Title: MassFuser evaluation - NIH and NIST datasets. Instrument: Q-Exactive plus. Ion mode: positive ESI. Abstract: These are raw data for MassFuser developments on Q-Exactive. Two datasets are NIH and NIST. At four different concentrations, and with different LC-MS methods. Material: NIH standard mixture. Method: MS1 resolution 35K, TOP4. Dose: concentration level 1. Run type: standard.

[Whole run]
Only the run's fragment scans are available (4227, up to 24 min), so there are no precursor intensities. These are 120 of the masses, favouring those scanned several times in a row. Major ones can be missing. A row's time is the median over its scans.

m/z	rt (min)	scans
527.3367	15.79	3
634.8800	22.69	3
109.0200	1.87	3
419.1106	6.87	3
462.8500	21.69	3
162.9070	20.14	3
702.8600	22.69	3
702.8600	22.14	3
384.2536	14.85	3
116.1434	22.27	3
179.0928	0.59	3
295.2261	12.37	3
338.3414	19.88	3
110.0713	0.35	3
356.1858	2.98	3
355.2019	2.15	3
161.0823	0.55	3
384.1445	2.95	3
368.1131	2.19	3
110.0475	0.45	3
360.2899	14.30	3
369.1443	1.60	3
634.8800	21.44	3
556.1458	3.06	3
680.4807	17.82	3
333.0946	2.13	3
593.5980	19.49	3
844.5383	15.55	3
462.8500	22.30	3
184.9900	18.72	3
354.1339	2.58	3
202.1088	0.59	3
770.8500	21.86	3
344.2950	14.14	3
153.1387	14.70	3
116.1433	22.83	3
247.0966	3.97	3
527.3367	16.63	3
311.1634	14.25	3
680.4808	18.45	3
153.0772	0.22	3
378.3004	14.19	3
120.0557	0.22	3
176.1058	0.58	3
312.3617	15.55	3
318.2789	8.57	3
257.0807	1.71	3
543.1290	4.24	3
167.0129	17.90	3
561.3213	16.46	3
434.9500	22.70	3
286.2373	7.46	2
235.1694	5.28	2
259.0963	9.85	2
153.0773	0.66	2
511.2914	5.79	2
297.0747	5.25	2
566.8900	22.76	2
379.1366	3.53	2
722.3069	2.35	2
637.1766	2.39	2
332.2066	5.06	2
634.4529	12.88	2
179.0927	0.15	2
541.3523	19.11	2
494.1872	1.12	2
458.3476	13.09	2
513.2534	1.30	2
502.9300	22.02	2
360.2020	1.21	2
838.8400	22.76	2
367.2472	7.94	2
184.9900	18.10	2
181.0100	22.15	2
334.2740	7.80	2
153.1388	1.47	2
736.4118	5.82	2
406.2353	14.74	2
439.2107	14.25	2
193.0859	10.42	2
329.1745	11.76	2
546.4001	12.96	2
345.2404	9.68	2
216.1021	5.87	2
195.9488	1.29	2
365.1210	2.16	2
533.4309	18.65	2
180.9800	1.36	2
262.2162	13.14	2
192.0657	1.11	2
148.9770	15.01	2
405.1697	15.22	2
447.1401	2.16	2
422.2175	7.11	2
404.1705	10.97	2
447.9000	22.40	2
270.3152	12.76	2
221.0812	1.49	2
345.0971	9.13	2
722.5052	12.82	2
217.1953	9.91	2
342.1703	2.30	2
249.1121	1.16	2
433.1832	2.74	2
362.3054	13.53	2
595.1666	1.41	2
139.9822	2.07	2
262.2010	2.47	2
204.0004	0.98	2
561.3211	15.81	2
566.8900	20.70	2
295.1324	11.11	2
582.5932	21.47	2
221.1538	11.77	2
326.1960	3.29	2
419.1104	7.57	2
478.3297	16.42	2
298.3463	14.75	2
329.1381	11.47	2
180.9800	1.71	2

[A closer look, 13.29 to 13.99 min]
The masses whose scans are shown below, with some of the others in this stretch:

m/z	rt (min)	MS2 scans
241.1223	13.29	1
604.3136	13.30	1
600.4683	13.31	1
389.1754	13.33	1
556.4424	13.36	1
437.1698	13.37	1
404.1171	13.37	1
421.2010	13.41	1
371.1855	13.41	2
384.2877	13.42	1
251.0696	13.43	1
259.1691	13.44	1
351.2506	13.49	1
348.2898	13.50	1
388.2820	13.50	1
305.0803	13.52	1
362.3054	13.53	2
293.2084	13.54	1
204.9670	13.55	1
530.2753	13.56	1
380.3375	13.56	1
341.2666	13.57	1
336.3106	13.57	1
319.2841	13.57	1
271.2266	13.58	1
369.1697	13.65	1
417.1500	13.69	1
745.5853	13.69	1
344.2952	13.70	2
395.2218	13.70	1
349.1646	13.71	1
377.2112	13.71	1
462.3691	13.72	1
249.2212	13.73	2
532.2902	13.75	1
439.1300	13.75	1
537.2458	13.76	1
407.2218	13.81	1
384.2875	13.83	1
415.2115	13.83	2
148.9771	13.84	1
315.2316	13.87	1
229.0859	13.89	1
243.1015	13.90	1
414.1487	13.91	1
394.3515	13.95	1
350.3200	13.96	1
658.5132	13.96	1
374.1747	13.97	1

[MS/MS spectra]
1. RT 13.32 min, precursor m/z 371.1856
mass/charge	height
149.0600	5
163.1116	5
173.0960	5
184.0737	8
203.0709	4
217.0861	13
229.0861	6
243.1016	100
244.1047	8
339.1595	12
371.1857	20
The ion is C22H27O5+. Confidence 0.92.
Assigned peaks: 149.0600 C9H9O2+ | 163.1116 C11H15O+ | 173.0960 C12H13O+ | 203.0709 C12H11O3+ | 217.0861 C13H13O3+ | 229.0861 C14H13O3+ | 243.1016 C15H15O3+ | 339.1595 C21H23O4+ | 371.1857 C22H27O5+ precursor

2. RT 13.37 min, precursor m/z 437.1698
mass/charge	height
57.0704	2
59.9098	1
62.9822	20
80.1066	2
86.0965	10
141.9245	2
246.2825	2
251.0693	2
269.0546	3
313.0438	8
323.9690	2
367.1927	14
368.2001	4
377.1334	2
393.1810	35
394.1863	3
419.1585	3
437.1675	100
Neutral losses: CO2 to 393.1810. Low-mass fragments fit 86.0965 C5H12N+. Formula: undetermined. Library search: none.

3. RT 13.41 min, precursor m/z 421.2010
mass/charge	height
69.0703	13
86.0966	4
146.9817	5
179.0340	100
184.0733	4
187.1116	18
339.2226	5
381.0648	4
Ion formula probably C26H29O5+. Confidence 0.76.
Assigned peaks: 69.0703 C5H9+ | 179.0340 C9H7O4+ | 187.1116 C13H15O+

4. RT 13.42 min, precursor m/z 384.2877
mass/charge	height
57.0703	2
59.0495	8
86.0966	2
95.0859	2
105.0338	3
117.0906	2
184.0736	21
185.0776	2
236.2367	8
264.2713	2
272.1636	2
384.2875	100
Low-mass fragments fit 95.0859 C7H11+, 86.0966 C5H12N+, 59.0495 C3H7O+, 57.0703 C4H9+. Formula: undetermined. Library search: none.

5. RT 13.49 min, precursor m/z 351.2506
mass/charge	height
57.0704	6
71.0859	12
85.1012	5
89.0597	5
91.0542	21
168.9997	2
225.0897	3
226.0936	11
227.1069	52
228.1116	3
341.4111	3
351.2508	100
Low-mass fragments fit 91.0542 C7H7+, 89.0597 C4H9O2+, 85.1012 C6H13+, 71.0859 C5H11+, 57.0704 C4H9+. Formula: undetermined. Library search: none.

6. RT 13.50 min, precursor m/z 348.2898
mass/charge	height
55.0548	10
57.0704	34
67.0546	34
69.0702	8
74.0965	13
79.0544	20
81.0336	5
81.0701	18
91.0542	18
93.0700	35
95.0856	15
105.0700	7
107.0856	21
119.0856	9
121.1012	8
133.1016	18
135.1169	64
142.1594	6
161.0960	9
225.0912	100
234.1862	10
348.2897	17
Ion formula probably C22H38NO2+. Confidence 0.83.
Assigned peaks: 55.0548 C4H7+ | 57.0704 C4H9+ | 67.0546 C5H7+ | 69.0702 C5H9+ | 74.0965 C4H12N+ | 79.0544 C6H7+ | 81.0336 C5H5O+ | 81.0701 C6H9+ | 91.0542 C7H7+ | 93.0700 C7H9+ | 95.0856 C7H11+ | 105.0700 C8H9+ | 107.0856 C8H11+ | 119.0856 C9H11+ | 121.1012 C9H13+ | 133.1016 C10H13+ | 135.1169 C10H15+ | 142.1594 C9H20N+ | 161.0960 C11H13O+ | 234.1862 C15H24NO+ | 348.2897 C22H38NO2+ precursor

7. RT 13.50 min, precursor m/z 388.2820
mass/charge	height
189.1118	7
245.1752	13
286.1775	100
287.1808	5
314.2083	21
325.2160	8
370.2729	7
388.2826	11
Formula candidates: C22H39NNaO3+, score 0.08. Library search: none.

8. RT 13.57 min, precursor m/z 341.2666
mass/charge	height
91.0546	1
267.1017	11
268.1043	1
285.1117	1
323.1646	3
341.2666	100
The ion is C18H38NaO4+. This ion alone may not settle the call.

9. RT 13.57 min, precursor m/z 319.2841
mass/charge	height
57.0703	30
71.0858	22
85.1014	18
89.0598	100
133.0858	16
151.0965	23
[M+H]+ of Triethylene Glycol Monododecyl Ether (C18H38O4); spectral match. CCCCCCCCCCCCOCCOCCOCCO Branching and double-bond position are not determined by this spectrum.
Assigned peaks: 57.0703 C4H9+ | 71.0858 C5H11+ | 85.1014 C6H13+ | 151.0965 C6H15O4+

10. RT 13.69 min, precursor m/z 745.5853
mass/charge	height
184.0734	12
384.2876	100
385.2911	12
Ion formula probably C41H82N2O7P+. Confidence 0.81.
Assigned peaks: 184.0734 C5H15NO4P+ | 384.2876 C18H43NO5P+

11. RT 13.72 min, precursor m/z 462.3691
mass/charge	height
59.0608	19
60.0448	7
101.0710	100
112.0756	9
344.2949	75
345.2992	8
Level 4: C27H47N3O3 | [M+H]+.
Assigned peaks: 59.0608 C2H7N2+ | 60.0448 C2H6NO+ | 101.0710 C4H9N2O+ | 112.0756 C6H10NO+ | 344.2949 C23H38NO+

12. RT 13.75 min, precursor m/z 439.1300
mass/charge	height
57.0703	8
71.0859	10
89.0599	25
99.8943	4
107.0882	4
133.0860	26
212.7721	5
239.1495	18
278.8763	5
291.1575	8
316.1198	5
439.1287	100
Low-mass fragments fit 133.0860 C6H13O3+, 89.0599 C4H9O2+, 71.0859 C5H11+, 57.0703 C4H9+. Formula candidates: C21H24N2NaO5S+, score 0.33. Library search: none.

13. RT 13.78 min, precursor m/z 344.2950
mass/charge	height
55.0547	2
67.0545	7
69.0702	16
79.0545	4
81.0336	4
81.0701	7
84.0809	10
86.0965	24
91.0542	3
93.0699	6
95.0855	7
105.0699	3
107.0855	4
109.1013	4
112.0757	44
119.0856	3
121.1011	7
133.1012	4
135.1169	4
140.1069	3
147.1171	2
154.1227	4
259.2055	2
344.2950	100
The ion is C23H38NO+. Confidence 1.00. Likely class: Piperidines.
Assigned peaks: 55.0547 C4H7+ | 67.0545 C5H7+ | 69.0702 C5H9+ | 79.0545 C6H7+ | 81.0336 C5H5O+ | 81.0701 C6H9+ | 84.0809 C5H10N+ | 86.0965 C5H12N+ | 91.0542 C7H7+ | 93.0699 C7H9+ | 95.0855 C7H11+ | 105.0699 C8H9+ | 107.0855 C8H11+ | 109.1013 C8H13+ | 112.0757 C6H10NO+ | 119.0856 C9H11+ | 121.1011 C9H13+ | 133.1012 C10H13+ | 135.1169 C10H15+ | 140.1069 C8H14NO+ | 147.1171 C11H15+ | 154.1227 C9H16NO+ | 259.2055 C18H27O+ | 344.2950 C23H38NO+ precursor

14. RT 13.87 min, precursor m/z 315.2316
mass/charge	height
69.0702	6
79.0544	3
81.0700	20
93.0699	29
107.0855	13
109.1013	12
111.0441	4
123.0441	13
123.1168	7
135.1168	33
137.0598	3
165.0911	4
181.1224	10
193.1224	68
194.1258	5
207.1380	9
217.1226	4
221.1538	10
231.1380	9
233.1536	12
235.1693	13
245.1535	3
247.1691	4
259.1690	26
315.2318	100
Likely formula C21H30O2 ([M+H]+, ion C21H31O2+). Confidence 0.95.
Assigned peaks: 69.0702 C5H9+ | 79.0544 C6H7+ | 81.0700 C6H9+ | 93.0699 C7H9+ | 107.0855 C8H11+ | 109.1013 C8H13+ | 111.0441 C6H7O2+ | 123.0441 C7H7O2+ | 123.1168 C9H15+ | 135.1168 C10H15+ | 137.0598 C8H9O2+ | 165.0911 C10H13O2+ | 181.1224 C11H17O2+ | 193.1224 C12H17O2+ | 207.1380 C13H19O2+ | 217.1226 C14H17O2+ | 221.1538 C14H21O2+ | 231.1380 C15H19O2+ | 233.1536 C15H21O2+ | 235.1693 C15H23O2+ | 245.1535 C16H21O2+ | 247.1691 C16H23O2+ | 259.1690 C17H23O2+ | 315.2318 C21H31O2+ precursor
Chance of each structure for C21H30O2 [M+H]+: delta9-Tetrahydrocannabinol, CCCCCc1cc(O)c2c(c1)OC(C)(C)C1CCC(C)=CC21 0.21 | Cannabidiol, C=C(C)C1CCC(C)=CC1c1c(O)cc(CCCCC)cc1O 0.19 | Isotetrahydrocannabinol, C=C(C)C1CCC2(C)CC1c1c(O)cc(CCCCC)cc1O2 0.04 | C=C(C)C1CCC=C(C)C1c1c(O)cc(CCCCC)cc1O 0.04 | CC=CC1CCC(C)=CC1c1c(O)cc(CCCCC)cc1O 0.04 | not listed 0.48

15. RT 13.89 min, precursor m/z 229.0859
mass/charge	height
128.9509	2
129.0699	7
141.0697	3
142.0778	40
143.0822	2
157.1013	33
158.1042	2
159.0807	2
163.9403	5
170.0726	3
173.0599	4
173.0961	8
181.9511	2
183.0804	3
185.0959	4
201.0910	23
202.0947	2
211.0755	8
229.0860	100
Level 3: C14H12O3 | [M+H]+ | trioxsalen or isomer | c1c(C)c2cc3cc(C)oc3c(C)c2oc1=O. Class: Coumarins and derivatives.
Assigned peaks: 129.0699 C10H9+ | 142.0778 C11H10+• | 157.1013 C12H13+ | 173.0961 C12H13O+ | 185.0959 C13H13O+ | 201.0910 C13H13O2+ | 229.0860 C14H13O3+ precursor

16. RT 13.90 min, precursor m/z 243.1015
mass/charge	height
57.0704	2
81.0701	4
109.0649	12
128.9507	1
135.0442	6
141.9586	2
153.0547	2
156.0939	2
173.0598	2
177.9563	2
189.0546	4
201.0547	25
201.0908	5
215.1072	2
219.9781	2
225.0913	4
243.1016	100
The ion is C15H15O3+. Confidence 1.00. Likely class: Coumarins and derivatives.
Assigned peaks: 57.0704 C4H9+ | 81.0701 C6H9+ | 109.0649 C7H9O+ | 135.0442 C8H7O2+ | 153.0547 C8H9O3+ | 173.0598 C11H9O2+ | 189.0546 C11H9O3+ | 201.0547 C12H9O3+ | 201.0908 C13H13O2+ | 215.1072 C14H15O2+ | 225.0913 C15H13O2+ | 243.1016 C15H15O3+ precursor

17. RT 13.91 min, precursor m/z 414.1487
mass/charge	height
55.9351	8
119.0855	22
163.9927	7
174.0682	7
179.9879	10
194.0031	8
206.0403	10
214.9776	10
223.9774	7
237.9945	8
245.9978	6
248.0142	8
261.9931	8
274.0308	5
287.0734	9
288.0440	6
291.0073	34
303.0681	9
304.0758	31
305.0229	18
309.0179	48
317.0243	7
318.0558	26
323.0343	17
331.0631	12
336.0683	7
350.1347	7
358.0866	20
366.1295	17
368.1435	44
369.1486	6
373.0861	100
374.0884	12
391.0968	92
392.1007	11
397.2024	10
Neutral losses: CH2O2 to 368.1435, C4H8 to 358.0866. Low-mass fragments fit 119.0855 C9H11+. Formula: undetermined. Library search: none.

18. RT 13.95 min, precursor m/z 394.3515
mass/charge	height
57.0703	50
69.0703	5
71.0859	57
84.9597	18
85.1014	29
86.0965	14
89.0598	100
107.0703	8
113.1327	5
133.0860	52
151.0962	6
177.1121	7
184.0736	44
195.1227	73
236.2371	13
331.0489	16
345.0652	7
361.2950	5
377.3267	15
Low-mass fragments fit 133.0860 C6H13O3+, 107.0703 C4H11O3+, 89.0598 C4H9O2+, 86.0965 C5H12N+, 85.1014 C6H13+, 71.0859 C5H11+, 57.0703 C4H9+. Formula: undetermined. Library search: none.

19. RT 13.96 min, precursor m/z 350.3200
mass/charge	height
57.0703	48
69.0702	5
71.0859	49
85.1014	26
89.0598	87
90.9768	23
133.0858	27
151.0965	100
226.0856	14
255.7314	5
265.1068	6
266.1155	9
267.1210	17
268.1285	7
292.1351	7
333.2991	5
Low-mass fragments fit 133.0858 C6H13O3+, 89.0598 C4H9O2+, 85.1014 C6H13+, 71.0859 C5H11+, 69.0702 C5H9+, 57.0703 C4H9+. Formula: undetermined. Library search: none.

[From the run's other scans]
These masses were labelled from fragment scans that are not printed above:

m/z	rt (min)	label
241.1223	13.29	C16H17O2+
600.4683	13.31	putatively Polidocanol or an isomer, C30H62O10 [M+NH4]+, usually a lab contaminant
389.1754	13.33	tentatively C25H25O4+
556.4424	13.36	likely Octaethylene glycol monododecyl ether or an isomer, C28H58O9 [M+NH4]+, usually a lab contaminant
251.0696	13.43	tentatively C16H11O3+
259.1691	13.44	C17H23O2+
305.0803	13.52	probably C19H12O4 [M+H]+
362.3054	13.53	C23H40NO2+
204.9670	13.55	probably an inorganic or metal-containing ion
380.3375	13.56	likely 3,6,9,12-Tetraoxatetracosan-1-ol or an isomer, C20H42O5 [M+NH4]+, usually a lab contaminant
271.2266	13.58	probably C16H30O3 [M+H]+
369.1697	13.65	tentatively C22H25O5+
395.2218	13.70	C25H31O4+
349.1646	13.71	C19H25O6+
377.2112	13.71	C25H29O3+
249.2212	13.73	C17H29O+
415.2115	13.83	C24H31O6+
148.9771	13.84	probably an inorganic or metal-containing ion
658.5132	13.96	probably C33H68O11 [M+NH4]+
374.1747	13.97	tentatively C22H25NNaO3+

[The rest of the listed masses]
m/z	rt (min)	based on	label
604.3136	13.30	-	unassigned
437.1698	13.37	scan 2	unassigned
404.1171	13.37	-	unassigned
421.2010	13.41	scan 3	tentatively C26H29O5+
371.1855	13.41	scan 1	C22H27O5+
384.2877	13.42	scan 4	unassigned
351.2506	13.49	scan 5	unassigned
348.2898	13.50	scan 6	tentatively C22H38NO2+
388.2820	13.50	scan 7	unassigned
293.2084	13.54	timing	probably [M+Na]+ of the molecule that gives 271.2266 (C16H30O3)
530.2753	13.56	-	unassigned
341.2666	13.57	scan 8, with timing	probably [M+Na]+ of the molecule that gives 319.2841 (putatively Triethylene Glycol Monododecyl Ether or an isomer), usually a lab contaminant
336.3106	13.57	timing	probably [M+NH4]+ of the molecule that gives 319.2841 (putatively Triethylene Glycol Monododecyl Ether or an isomer), usually a lab contaminant
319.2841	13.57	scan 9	putatively Triethylene Glycol Monododecyl Ether or an isomer, C18H38O4 [M+H]+, usually a lab contaminant
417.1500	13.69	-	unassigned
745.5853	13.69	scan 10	tentatively C41H82N2O7P+
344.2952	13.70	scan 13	C23H38NO+
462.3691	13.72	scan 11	probably C27H47N3O3 [M+H]+
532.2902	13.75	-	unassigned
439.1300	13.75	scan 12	unassigned
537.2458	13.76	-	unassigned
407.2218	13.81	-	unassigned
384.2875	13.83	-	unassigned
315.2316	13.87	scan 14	probably C21H30O2 [M+H]+
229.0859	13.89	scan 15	tentatively trioxsalen or an isomer, C14H12O3 [M+H]+
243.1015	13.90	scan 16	C15H15O3+
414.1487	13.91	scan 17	unassigned
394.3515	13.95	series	probably a PEG-type polymer or detergent, in a series 44.026 Da apart in neutral mass
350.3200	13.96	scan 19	unassigned

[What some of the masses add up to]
- At 13.57 min, 3 masses probably come from one molecule, putatively Triethylene Glycol Monododecyl Ether or an isomer (C18H38O4), usually a lab contaminant: 319.2841 [M+H]+, 341.2666 [M+Na]+ and 336.3106 [M+NH4]+.
- At 13.58 min, 2 masses probably come from one molecule, C16H30O3: 271.2266 [M+H]+ and 293.2084 [M+Na]+.